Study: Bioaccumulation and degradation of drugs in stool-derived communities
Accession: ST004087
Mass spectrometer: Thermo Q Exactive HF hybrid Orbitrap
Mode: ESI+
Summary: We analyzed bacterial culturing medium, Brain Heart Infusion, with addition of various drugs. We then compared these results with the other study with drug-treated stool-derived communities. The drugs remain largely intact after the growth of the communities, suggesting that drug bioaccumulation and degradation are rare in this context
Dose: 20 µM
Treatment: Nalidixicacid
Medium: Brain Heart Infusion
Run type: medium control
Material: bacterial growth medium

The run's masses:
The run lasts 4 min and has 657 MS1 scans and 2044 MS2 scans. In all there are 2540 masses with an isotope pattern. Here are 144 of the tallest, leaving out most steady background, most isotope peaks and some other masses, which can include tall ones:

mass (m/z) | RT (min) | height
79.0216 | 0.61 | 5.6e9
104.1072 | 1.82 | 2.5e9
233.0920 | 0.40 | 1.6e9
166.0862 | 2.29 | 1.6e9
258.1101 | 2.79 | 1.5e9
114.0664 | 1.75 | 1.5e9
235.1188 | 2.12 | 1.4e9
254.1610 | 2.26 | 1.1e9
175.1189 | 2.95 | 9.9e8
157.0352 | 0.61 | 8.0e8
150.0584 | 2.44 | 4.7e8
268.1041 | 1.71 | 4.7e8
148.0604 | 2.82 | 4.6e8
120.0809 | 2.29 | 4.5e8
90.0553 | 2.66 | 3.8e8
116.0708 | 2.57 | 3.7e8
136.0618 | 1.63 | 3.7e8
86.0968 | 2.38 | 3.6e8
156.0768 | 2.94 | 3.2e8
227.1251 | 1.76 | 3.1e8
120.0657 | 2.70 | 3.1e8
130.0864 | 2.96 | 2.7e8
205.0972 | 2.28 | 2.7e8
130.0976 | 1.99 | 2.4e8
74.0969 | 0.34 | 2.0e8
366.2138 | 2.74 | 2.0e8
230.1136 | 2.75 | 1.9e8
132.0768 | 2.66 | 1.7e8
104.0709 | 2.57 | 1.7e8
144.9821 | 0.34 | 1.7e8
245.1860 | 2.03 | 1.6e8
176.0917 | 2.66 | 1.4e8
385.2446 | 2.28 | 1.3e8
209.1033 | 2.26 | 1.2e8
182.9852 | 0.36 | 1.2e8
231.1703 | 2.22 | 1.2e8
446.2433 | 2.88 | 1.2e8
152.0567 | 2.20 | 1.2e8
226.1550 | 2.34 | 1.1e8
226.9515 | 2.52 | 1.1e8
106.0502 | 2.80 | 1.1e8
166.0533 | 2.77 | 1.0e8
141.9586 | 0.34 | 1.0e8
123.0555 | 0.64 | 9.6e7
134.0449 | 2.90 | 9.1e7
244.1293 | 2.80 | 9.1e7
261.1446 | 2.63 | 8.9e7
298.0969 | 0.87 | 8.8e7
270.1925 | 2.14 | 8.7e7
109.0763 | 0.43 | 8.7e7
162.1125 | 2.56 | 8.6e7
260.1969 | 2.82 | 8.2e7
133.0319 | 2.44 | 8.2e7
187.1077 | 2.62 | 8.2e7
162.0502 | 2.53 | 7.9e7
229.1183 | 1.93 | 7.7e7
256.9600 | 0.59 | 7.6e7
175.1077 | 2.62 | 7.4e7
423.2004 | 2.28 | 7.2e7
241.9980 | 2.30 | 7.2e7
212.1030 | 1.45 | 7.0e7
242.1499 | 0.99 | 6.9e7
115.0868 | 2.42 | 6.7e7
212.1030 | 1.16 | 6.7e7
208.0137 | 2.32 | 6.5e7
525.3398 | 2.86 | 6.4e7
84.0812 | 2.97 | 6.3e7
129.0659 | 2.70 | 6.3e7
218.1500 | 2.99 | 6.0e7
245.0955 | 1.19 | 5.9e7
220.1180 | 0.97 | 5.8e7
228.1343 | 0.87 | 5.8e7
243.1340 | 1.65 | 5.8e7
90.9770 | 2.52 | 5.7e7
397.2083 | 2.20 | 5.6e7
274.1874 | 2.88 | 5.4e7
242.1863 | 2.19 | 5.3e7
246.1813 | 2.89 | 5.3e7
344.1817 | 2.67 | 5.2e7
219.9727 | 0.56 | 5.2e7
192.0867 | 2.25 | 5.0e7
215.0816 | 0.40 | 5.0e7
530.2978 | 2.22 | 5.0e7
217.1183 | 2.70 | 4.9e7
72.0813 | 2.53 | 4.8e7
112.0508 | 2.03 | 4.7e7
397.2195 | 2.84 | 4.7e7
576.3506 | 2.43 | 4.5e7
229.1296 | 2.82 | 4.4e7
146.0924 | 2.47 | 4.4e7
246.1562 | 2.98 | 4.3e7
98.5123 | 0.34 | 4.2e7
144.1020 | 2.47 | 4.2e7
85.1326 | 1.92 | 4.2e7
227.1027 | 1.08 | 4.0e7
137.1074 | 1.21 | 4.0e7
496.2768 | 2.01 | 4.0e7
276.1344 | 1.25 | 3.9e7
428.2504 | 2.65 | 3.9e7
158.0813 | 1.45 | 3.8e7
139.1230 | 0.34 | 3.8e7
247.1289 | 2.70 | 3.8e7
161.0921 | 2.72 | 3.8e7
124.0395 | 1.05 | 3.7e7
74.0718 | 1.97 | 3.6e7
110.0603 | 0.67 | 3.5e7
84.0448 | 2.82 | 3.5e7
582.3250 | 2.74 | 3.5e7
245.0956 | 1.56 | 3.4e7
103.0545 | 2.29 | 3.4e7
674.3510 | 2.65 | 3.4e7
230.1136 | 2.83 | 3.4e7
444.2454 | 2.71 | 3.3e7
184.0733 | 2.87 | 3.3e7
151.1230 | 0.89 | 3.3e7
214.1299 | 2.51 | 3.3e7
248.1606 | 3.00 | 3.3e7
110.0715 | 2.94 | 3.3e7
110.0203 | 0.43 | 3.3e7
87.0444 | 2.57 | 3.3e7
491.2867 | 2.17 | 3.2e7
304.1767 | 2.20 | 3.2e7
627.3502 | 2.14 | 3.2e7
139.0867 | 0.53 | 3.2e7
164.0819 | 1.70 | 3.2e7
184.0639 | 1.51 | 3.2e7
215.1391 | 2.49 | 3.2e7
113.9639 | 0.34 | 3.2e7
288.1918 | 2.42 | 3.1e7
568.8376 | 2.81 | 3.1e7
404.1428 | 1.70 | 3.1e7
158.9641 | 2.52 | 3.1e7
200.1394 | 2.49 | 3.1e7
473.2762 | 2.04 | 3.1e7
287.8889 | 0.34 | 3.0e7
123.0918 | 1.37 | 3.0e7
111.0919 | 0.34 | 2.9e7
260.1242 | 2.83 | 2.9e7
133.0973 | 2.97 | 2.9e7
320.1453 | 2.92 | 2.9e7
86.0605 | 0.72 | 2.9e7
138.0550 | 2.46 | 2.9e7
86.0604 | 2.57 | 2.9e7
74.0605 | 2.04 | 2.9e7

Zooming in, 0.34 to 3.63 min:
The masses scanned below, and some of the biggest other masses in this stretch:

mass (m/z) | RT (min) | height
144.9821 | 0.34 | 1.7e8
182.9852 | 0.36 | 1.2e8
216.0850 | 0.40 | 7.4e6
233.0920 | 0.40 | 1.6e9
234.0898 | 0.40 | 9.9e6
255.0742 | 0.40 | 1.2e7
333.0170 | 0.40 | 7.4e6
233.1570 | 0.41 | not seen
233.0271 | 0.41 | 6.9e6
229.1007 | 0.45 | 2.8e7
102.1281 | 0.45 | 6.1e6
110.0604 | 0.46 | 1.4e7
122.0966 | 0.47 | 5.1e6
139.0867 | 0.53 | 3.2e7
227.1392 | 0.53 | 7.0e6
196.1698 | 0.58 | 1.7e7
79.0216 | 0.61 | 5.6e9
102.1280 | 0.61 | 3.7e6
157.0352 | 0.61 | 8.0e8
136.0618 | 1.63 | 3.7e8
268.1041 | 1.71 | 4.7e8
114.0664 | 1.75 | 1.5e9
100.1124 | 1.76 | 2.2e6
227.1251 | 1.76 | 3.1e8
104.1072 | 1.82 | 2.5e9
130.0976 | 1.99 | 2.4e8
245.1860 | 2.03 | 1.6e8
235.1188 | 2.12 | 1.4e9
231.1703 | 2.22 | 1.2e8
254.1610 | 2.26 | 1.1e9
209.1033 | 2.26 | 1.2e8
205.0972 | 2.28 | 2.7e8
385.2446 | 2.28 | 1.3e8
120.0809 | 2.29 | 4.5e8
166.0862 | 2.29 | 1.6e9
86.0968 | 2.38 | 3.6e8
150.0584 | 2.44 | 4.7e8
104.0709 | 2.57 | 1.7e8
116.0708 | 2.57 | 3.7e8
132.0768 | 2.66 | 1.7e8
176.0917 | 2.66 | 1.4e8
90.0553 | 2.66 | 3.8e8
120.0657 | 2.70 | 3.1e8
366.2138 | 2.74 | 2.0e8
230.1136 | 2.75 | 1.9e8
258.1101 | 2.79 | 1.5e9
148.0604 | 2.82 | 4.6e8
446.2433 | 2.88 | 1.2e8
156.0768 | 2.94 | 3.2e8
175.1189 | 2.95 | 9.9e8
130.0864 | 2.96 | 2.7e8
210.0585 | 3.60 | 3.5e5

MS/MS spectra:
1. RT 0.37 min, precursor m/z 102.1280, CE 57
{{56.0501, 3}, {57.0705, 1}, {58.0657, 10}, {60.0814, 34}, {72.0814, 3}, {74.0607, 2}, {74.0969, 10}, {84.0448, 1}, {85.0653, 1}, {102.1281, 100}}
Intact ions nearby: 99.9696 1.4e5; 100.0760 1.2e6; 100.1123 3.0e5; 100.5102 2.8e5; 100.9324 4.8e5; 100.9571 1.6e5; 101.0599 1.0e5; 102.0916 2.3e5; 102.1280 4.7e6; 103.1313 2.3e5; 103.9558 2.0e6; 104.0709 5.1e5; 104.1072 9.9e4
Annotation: The ion is C6H16N+. Estimated probability 1.00. Class: Organonitrogen compounds.
Assigned peaks:
  m/z 58.0657 C3H8N+
  m/z 60.0814 C3H10N+
  m/z 72.0814 C4H10N+
  m/z 74.0969 C4H12N+
  m/z 102.1281 precursor

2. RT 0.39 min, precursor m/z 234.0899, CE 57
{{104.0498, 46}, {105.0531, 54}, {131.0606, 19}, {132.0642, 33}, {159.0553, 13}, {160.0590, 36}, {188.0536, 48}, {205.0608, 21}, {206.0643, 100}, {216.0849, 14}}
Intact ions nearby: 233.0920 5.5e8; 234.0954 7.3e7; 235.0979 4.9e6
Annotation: Low-mass fragments fit 104.0498 C7H6N+. No formula scored well. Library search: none. The spectrum may be mixed.

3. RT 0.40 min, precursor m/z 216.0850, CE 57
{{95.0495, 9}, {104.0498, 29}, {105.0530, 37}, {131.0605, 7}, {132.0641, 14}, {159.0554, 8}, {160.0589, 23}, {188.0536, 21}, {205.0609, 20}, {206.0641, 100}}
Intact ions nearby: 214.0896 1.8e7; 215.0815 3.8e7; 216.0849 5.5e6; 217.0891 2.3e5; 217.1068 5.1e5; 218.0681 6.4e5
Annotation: Neutral losses: C2H4 to 188.0536. Low-mass fragments fit 104.0498 C7H6N+, 95.0495 C6H7O+. No formula scored well. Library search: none.

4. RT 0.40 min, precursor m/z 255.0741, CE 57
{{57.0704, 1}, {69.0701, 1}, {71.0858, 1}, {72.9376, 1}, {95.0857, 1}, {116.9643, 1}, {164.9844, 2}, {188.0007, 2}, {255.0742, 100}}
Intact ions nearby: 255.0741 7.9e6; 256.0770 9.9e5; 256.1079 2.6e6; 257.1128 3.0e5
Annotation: The ion is C12H12N2NaO3+. This ion alone may not settle the call.

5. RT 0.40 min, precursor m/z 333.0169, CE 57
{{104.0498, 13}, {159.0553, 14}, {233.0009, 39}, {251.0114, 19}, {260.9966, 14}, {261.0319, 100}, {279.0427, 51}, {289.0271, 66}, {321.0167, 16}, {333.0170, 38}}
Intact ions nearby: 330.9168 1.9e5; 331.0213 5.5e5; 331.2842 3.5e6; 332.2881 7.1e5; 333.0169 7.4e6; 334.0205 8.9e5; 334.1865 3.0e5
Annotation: Neutral losses: CO2 to 289.0271. Low-mass fragments fit 159.0553 C9H7N2O+, 104.0498 C7H6N+. No formula scored well. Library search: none.

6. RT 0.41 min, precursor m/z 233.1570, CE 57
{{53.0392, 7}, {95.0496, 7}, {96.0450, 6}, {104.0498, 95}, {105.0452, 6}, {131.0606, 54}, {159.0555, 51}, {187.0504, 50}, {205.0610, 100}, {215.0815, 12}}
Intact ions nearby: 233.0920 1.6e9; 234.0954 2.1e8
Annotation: No formula scored well. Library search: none.

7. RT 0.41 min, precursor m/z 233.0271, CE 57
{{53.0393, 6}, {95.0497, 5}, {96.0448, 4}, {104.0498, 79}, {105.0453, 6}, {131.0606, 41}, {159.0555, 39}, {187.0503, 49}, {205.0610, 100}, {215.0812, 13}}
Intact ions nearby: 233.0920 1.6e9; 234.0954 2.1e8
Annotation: Low-mass fragments fit 95.0497 C6H7O+. No formula scored well. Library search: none. The spectrum may be mixed.

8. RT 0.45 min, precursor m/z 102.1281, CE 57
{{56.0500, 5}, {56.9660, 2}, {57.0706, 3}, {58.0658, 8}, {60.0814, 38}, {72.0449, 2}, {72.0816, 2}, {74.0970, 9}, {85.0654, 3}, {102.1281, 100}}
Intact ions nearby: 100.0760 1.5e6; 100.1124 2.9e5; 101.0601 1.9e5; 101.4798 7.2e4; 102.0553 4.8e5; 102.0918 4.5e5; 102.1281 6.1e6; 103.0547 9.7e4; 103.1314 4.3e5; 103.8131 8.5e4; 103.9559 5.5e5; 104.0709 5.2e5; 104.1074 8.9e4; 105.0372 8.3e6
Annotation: The ion is C6H16N+. Estimated probability 1.00. Class: Organonitrogen compounds.
Assigned peaks:
  m/z 57.0706 C4H9+
  m/z 58.0658 C3H8N+
  m/z 60.0814 C3H10N+
  m/z 72.0816 C4H10N+
  m/z 74.0970 C4H12N+
  m/z 102.1281 precursor

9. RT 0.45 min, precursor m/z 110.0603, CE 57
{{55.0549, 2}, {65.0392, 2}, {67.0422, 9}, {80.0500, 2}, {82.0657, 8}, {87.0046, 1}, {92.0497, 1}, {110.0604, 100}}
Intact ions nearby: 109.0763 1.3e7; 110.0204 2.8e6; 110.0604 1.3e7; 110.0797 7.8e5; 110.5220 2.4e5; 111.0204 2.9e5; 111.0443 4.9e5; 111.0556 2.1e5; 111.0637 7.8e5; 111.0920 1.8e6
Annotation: The ion is C6H8NO+. Estimated probability 1.00. Class: Pyridines and derivatives. Possibly formed in the source.
Assigned peaks:
  m/z 55.0549 C4H7+
  m/z 65.0392 C5H5+
  m/z 80.0500 C5H6N+
  m/z 82.0657 C5H8N+
  m/z 92.0497 C6H6N+
  m/z 110.0604 precursor

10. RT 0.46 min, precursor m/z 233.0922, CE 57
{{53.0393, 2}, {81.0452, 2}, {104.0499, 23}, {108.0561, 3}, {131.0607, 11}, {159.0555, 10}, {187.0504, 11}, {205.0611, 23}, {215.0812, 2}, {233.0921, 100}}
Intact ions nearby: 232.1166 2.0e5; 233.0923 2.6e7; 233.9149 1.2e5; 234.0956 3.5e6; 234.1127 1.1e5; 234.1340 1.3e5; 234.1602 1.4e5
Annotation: Level 2: nalidixic acid | C12H12N2O3 | [M+H]+ | CCn1cc(C(=O)O)c(=O)c2ccc(C)nc21.
Assigned peaks:
  m/z 53.0393 C4H5+
  m/z 104.0499 C7H6N+
  m/z 131.0607 C8H7N2+
  m/z 159.0555 C9H7N2O+
  m/z 187.0504 C10H7N2O2+
  m/z 205.0611 C10H9N2O3+
  m/z 215.0812 C12H11N2O2+
  m/z 233.0921 precursor

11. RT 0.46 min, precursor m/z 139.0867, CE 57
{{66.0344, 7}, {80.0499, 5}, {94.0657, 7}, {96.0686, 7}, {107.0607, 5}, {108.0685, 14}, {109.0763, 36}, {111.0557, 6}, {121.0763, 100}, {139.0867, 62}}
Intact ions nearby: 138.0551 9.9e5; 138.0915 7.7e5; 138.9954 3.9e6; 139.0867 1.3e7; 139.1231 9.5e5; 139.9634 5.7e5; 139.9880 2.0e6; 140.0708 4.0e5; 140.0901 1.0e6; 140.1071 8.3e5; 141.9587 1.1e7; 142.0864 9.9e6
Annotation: Likely formula C7H10N2O ([M+H]+, ion C7H11N2O+). Estimated probability 0.90.
Assigned peaks:
  m/z 66.0344 C4H4N+
  m/z 80.0499 C5H6N+
  m/z 94.0657 C6H8N+
  m/z 107.0607 C6H7N2+
  m/z 108.0685 C6H8N2+•
  m/z 109.0763 C6H9N2+
  m/z 111.0557 C5H7N2O+
  m/z 121.0763 C7H9N2+
  m/z 139.0867 precursor
Structure candidates for C7H10N2O [M+H]+, most likely first:
  2-(3-methylpyrazin-2-yl)ethanol, Cc1nccnc1CCO (0.30)
  2-(6-methylpyrazin-2-yl)ethanol, Cc1cncc(CCO)n1 (0.21)
  2-(5-methylpyrazin-2-yl)ethanol, Cc1cnc(CCO)cn1 (0.05)
  3-(2-methyl-1H-imidazol-5-yl)prop-2-en-1-ol, Cc1ncc(C=CCO)[nH]1 (0.03)
  none of these (0.41)

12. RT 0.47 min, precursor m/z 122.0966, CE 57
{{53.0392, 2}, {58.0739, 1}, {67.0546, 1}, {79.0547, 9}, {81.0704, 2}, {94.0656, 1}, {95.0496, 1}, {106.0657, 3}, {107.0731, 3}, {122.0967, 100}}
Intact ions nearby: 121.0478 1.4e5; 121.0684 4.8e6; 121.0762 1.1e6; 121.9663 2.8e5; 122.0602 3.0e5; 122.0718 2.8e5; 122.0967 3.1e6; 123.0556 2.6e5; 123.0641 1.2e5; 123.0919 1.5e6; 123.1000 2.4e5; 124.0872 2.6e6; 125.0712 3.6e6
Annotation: Likely formula C8H11N ([M+H]+, ion C8H12N+). Estimated probability 0.95.
Assigned peaks:
  m/z 53.0392 C4H5+
  m/z 67.0546 C5H7+
  m/z 79.0547 C6H7+
  m/z 81.0704 C6H9+
  m/z 94.0656 C6H8N+
  m/z 106.0657 C7H8N+
  m/z 107.0731 C7H9N+•
  m/z 122.0967 precursor
Structure candidates for C8H11N [M+H]+, most likely first:
  2,4,6-Trimethylpyridine, Cc1cc(C)nc(C)c1 (0.51)
  2,3,6-trimethylpyridine, Cc1ccc(C)c(C)n1 (0.06)
  none of these (0.43)

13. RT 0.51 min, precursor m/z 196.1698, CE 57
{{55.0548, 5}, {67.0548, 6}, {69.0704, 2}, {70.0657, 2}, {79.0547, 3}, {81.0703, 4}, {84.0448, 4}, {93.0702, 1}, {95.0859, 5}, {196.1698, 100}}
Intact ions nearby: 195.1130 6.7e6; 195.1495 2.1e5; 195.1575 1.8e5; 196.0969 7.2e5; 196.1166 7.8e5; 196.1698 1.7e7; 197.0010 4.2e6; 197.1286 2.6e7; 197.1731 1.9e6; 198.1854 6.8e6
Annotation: Likely formula C12H21NO ([M+H]+, ion C12H22NO+). Estimated probability 0.74.
Assigned peaks:
  m/z 55.0548 C4H7+
  m/z 67.0548 C5H7+
  m/z 69.0704 C5H9+
  m/z 70.0657 C4H8N+
  m/z 79.0547 C6H7+
  m/z 81.0703 C6H9+
  m/z 84.0448 C4H6NO+
  m/z 93.0702 C7H9+
  m/z 95.0859 C7H11+
  m/z 196.1698 precursor
Structure candidates for C12H21NO [M+H]+, most likely first:
  5-[(E)-oct-1-enyl]pyrrolidin-2-one, CCCCCCC=CC1CCC(=O)N1 (0.16)
  none of these (0.84)

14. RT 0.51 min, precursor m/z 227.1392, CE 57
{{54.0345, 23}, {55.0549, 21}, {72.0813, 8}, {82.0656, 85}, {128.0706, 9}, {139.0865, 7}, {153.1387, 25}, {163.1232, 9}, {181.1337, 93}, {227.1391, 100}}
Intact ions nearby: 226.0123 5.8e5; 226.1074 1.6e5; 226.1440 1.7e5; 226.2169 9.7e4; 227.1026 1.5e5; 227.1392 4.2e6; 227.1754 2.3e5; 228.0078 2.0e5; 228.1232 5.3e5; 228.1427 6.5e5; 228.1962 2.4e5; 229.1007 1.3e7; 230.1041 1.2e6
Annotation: Likely formula C11H18N2O3 ([M+H]+, ion C11H19N2O3+). Estimated probability 0.99.
Assigned peaks:
  m/z 54.0345 C3H4N+
  m/z 55.0549 C4H7+
  m/z 72.0813 C4H10N+
  m/z 82.0656 C5H8N+
  m/z 128.0706 C6H10NO2+
  m/z 139.0865 C7H11N2O+
  m/z 153.1387 C9H17N2+
  m/z 163.1232 C10H15N2+
  m/z 181.1337 C10H17N2O+
  m/z 227.1391 precursor
Structure candidates for C11H18N2O3 [M+H]+, most likely first:
  CC(C)C(NC(=O)C1=NCCCC1)C(=O)O (in silico) (0.17)
  none of these (0.83)

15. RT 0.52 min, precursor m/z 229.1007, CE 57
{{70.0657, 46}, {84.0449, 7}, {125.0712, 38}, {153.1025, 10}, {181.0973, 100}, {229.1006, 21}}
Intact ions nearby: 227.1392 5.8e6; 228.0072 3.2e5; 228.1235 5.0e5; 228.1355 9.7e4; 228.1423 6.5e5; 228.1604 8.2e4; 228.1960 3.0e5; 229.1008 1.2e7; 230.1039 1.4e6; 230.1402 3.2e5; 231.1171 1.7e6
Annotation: The ion is C10H17N2O2S+. Estimated probability 1.00.
Assigned peaks:
  m/z 70.0657 C4H8N+
  m/z 84.0449 C4H6NO+
  m/z 125.0712 C6H9N2O+
  m/z 153.1025 C8H13N2O+
  m/z 181.0973 C9H13N2O2+
  m/z 229.1006 precursor

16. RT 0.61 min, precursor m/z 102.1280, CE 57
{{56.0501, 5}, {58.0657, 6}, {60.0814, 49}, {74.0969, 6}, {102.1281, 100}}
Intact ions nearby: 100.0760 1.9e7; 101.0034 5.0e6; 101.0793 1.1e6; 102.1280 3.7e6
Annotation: The ion is C6H16N+. Estimated probability 1.00.
Assigned peaks:
  m/z 58.0657 C3H8N+
  m/z 60.0814 C3H10N+
  m/z 74.0969 C4H12N+
  m/z 102.1281 precursor

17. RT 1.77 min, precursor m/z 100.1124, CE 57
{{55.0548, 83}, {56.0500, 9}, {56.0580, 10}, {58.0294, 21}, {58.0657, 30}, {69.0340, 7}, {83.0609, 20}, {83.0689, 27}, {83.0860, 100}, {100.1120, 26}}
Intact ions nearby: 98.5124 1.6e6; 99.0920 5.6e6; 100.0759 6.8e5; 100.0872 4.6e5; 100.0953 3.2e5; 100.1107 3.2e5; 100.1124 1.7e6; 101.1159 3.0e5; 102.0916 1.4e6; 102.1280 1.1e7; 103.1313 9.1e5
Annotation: [M+H]+ of C6H13N, probably Cyclohexylamine, NC1CCCCC1. Estimated probability 0.80. The spectrum may be mixed.
Assigned peaks:
  m/z 55.0548 C4H7+
  m/z 56.0500 C3H6N+
  m/z 58.0657 C3H8N+
  m/z 83.0860 C6H11+
  m/z 100.1120 precursor
Structure candidates for C6H13N [M+H]+, most likely first:
  Cyclohexylamine, NC1CCCCC1 (0.80)
  none of these (0.20)

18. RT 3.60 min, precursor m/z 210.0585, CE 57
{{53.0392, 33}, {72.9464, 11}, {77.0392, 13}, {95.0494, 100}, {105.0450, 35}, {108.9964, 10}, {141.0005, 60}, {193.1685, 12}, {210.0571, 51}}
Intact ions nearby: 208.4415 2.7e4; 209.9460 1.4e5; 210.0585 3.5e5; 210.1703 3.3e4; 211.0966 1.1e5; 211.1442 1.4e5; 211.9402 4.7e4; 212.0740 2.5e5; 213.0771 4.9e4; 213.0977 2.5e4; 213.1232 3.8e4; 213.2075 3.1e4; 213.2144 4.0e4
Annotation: Low-mass fragments fit 95.0494 C6H7O+, 77.0392 C6H5+. No formula scored well. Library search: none.

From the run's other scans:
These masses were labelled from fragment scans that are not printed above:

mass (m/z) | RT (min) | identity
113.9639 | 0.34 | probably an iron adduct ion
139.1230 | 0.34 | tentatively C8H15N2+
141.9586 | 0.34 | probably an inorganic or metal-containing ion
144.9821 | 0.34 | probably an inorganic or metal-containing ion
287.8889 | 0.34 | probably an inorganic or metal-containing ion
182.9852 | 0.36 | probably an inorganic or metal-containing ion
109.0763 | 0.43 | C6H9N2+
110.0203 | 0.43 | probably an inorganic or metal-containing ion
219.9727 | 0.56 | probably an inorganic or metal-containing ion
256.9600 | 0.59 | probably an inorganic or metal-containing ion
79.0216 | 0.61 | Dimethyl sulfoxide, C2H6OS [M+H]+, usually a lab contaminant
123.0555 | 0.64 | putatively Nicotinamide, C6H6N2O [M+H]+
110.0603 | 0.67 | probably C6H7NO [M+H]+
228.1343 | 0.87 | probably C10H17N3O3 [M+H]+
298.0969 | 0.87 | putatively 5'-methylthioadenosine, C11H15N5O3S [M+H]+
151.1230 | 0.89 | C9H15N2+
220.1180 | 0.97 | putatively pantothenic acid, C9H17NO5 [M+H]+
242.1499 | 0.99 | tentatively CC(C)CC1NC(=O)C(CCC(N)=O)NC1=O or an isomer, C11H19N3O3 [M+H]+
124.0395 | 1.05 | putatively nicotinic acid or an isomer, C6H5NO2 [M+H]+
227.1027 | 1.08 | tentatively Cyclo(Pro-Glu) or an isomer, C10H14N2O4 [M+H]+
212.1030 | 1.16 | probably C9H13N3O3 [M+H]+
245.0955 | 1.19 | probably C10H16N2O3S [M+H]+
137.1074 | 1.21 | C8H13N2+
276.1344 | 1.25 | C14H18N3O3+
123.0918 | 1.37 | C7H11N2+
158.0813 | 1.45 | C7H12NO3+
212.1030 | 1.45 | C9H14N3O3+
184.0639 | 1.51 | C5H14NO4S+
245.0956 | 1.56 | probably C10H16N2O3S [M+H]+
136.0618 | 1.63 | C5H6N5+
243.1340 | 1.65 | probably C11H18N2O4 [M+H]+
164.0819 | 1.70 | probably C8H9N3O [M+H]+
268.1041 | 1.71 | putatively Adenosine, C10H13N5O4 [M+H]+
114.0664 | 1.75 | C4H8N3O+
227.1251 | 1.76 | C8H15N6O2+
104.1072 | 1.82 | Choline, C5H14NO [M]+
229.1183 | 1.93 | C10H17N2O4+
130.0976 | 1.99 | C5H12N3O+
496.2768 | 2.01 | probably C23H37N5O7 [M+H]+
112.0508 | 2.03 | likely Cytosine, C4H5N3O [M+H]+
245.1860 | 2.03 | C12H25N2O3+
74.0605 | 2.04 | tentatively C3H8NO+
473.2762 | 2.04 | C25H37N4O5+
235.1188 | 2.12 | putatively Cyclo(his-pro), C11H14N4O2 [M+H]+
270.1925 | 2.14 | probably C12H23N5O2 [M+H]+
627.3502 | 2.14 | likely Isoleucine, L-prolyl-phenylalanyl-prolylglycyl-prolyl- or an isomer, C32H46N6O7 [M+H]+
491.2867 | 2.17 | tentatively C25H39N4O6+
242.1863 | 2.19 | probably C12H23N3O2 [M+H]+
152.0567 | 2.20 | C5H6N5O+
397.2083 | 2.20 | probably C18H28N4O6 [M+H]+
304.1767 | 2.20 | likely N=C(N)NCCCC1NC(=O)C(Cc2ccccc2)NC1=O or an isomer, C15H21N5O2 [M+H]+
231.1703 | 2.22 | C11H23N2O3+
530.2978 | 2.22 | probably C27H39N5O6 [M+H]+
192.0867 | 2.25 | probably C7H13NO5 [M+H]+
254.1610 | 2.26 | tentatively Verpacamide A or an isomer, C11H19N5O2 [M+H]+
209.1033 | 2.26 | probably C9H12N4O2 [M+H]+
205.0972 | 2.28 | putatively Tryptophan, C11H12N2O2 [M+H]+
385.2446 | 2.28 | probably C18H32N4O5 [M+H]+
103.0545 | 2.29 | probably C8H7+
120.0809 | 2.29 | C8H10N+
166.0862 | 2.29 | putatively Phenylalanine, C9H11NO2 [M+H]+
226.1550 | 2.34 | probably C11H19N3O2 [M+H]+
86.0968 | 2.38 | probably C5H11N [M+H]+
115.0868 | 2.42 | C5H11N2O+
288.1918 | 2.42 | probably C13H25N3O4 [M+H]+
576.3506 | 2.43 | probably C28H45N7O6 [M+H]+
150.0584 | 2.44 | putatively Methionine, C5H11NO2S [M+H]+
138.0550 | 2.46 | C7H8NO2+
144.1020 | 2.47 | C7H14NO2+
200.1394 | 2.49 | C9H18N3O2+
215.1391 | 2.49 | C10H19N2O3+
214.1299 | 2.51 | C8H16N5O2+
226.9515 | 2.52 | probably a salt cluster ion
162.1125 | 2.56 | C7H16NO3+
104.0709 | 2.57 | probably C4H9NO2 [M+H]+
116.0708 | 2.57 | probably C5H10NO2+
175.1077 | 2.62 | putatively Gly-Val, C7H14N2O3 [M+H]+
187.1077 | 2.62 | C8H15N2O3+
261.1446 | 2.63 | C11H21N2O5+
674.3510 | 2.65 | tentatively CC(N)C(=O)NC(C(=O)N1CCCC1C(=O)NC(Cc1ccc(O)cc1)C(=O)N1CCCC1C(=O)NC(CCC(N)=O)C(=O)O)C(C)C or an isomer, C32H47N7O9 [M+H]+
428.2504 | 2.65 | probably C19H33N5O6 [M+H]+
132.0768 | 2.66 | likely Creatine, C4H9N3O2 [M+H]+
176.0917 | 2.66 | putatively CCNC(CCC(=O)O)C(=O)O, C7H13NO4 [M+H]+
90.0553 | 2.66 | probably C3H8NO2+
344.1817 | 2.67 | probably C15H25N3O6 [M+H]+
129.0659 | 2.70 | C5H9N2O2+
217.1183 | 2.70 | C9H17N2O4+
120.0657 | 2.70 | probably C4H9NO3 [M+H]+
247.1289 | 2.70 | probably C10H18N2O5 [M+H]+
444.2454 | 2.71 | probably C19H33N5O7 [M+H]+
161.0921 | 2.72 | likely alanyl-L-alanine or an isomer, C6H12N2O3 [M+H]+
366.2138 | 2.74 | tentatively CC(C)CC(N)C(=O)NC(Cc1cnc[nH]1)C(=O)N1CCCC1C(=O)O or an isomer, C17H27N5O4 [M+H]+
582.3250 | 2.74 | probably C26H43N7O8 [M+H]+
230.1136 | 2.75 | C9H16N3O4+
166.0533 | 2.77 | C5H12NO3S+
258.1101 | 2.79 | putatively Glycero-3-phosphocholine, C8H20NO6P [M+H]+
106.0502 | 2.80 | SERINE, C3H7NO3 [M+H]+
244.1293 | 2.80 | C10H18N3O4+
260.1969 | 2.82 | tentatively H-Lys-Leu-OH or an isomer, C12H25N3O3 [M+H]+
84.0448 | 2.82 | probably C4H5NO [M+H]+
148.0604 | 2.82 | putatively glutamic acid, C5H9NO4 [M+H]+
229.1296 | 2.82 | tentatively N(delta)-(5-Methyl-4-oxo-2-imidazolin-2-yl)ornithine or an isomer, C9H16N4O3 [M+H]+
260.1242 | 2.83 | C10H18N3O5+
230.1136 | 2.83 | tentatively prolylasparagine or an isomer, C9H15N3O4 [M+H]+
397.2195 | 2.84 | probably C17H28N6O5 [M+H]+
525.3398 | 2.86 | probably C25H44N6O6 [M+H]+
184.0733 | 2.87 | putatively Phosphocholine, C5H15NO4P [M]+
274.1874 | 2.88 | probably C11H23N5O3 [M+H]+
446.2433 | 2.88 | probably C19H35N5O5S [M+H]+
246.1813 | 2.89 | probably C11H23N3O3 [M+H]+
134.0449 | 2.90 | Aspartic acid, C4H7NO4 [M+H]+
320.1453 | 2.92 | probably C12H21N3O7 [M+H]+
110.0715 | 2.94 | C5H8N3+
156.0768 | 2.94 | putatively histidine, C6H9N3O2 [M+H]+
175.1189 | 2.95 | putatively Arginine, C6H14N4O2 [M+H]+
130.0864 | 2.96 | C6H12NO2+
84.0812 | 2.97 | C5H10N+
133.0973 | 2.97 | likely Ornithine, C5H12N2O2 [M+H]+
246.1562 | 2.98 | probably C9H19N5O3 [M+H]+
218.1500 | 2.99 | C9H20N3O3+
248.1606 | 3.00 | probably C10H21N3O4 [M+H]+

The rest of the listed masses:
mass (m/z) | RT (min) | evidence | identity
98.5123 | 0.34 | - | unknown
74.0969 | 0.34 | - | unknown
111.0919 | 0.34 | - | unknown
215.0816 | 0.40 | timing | probably [M+H-H2O]+ of the molecule that gives 233.0920 (putatively nalidixic acid)
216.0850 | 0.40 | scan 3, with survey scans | probably an isotope peak of 215.0816
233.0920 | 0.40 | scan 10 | putatively nalidixic acid, C12H12N2O3 [M+H]+
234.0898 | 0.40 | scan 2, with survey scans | probably an isotope peak of 233.0920
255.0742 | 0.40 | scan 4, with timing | probably [M+Na]+ of the molecule that gives 233.0920 (putatively nalidixic acid)
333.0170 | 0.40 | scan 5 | unknown
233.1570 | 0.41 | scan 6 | unknown
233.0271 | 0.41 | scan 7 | unknown
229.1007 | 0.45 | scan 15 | C10H17N2O2S+
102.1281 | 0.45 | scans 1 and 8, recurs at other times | C6H16N+ (perhaps background, or a peak's tail)
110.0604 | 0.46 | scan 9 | C6H8NO+
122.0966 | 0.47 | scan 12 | probably C8H11N [M+H]+
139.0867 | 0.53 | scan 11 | probably C7H10N2O [M+H]+
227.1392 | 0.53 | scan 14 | probably C11H18N2O3 [M+H]+
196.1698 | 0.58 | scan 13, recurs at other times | probably C12H21NO [M+H]+ (perhaps background, or a peak's tail)
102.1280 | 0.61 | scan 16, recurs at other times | C6H16N+ (perhaps background, or a peak's tail)
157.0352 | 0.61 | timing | probably [2M+H]+ of the molecule that gives 79.0216 (Dimethyl sulfoxide), usually a lab contaminant
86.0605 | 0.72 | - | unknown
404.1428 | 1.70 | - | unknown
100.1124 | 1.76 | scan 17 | likely Cyclohexylamine, C6H13N [M+H]+ (the spectrum may be mixed), usually a lab contaminant
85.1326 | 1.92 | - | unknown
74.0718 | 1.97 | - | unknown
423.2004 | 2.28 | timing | probably [M+K]+ of the molecule that gives 385.2446 (C18H32N4O5)
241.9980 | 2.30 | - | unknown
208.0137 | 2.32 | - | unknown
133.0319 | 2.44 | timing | probably [M+H-NH3]+ of the molecule that gives 150.0584 (putatively Methionine)
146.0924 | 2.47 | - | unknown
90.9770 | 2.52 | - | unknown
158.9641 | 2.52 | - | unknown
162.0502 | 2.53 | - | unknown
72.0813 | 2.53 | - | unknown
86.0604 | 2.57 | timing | probably [M+H-H2O]+ of the molecule that gives 104.0709 (C4H9NO2)
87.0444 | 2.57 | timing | probably [M+H-NH3]+ of the molecule that gives 104.0709 (C4H9NO2)
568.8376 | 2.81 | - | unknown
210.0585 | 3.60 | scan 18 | unknown

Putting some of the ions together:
- At 0.40 min, 3 masses probably come from one molecule, putatively nalidixic acid (C12H12N2O3): 233.0920 [M+H]+, 255.0742 [M+Na]+ and 215.0816 [M+H-H2O]+.
- At 0.61 min, 2 masses probably come from one molecule, Dimethyl sulfoxide (C2H6OS), usually a lab contaminant: 79.0216 [M+H]+ and 157.0352 [2M+H]+.
- At 2.28 min, 2 masses probably come from one molecule, C18H32N4O5: 385.2446 [M+H]+ and 423.2004 [M+K]+.
- At 2.44 min, 2 masses probably come from one molecule, putatively Methionine (C5H11NO2S): 150.0584 [M+H]+ and 133.0319 [M+H-NH3]+.
- At 2.57 min, 3 masses probably come from one molecule, C4H9NO2: 104.0709 [M+H]+, 86.0604 [M+H-H2O]+ and 87.0444 [M+H-NH3]+.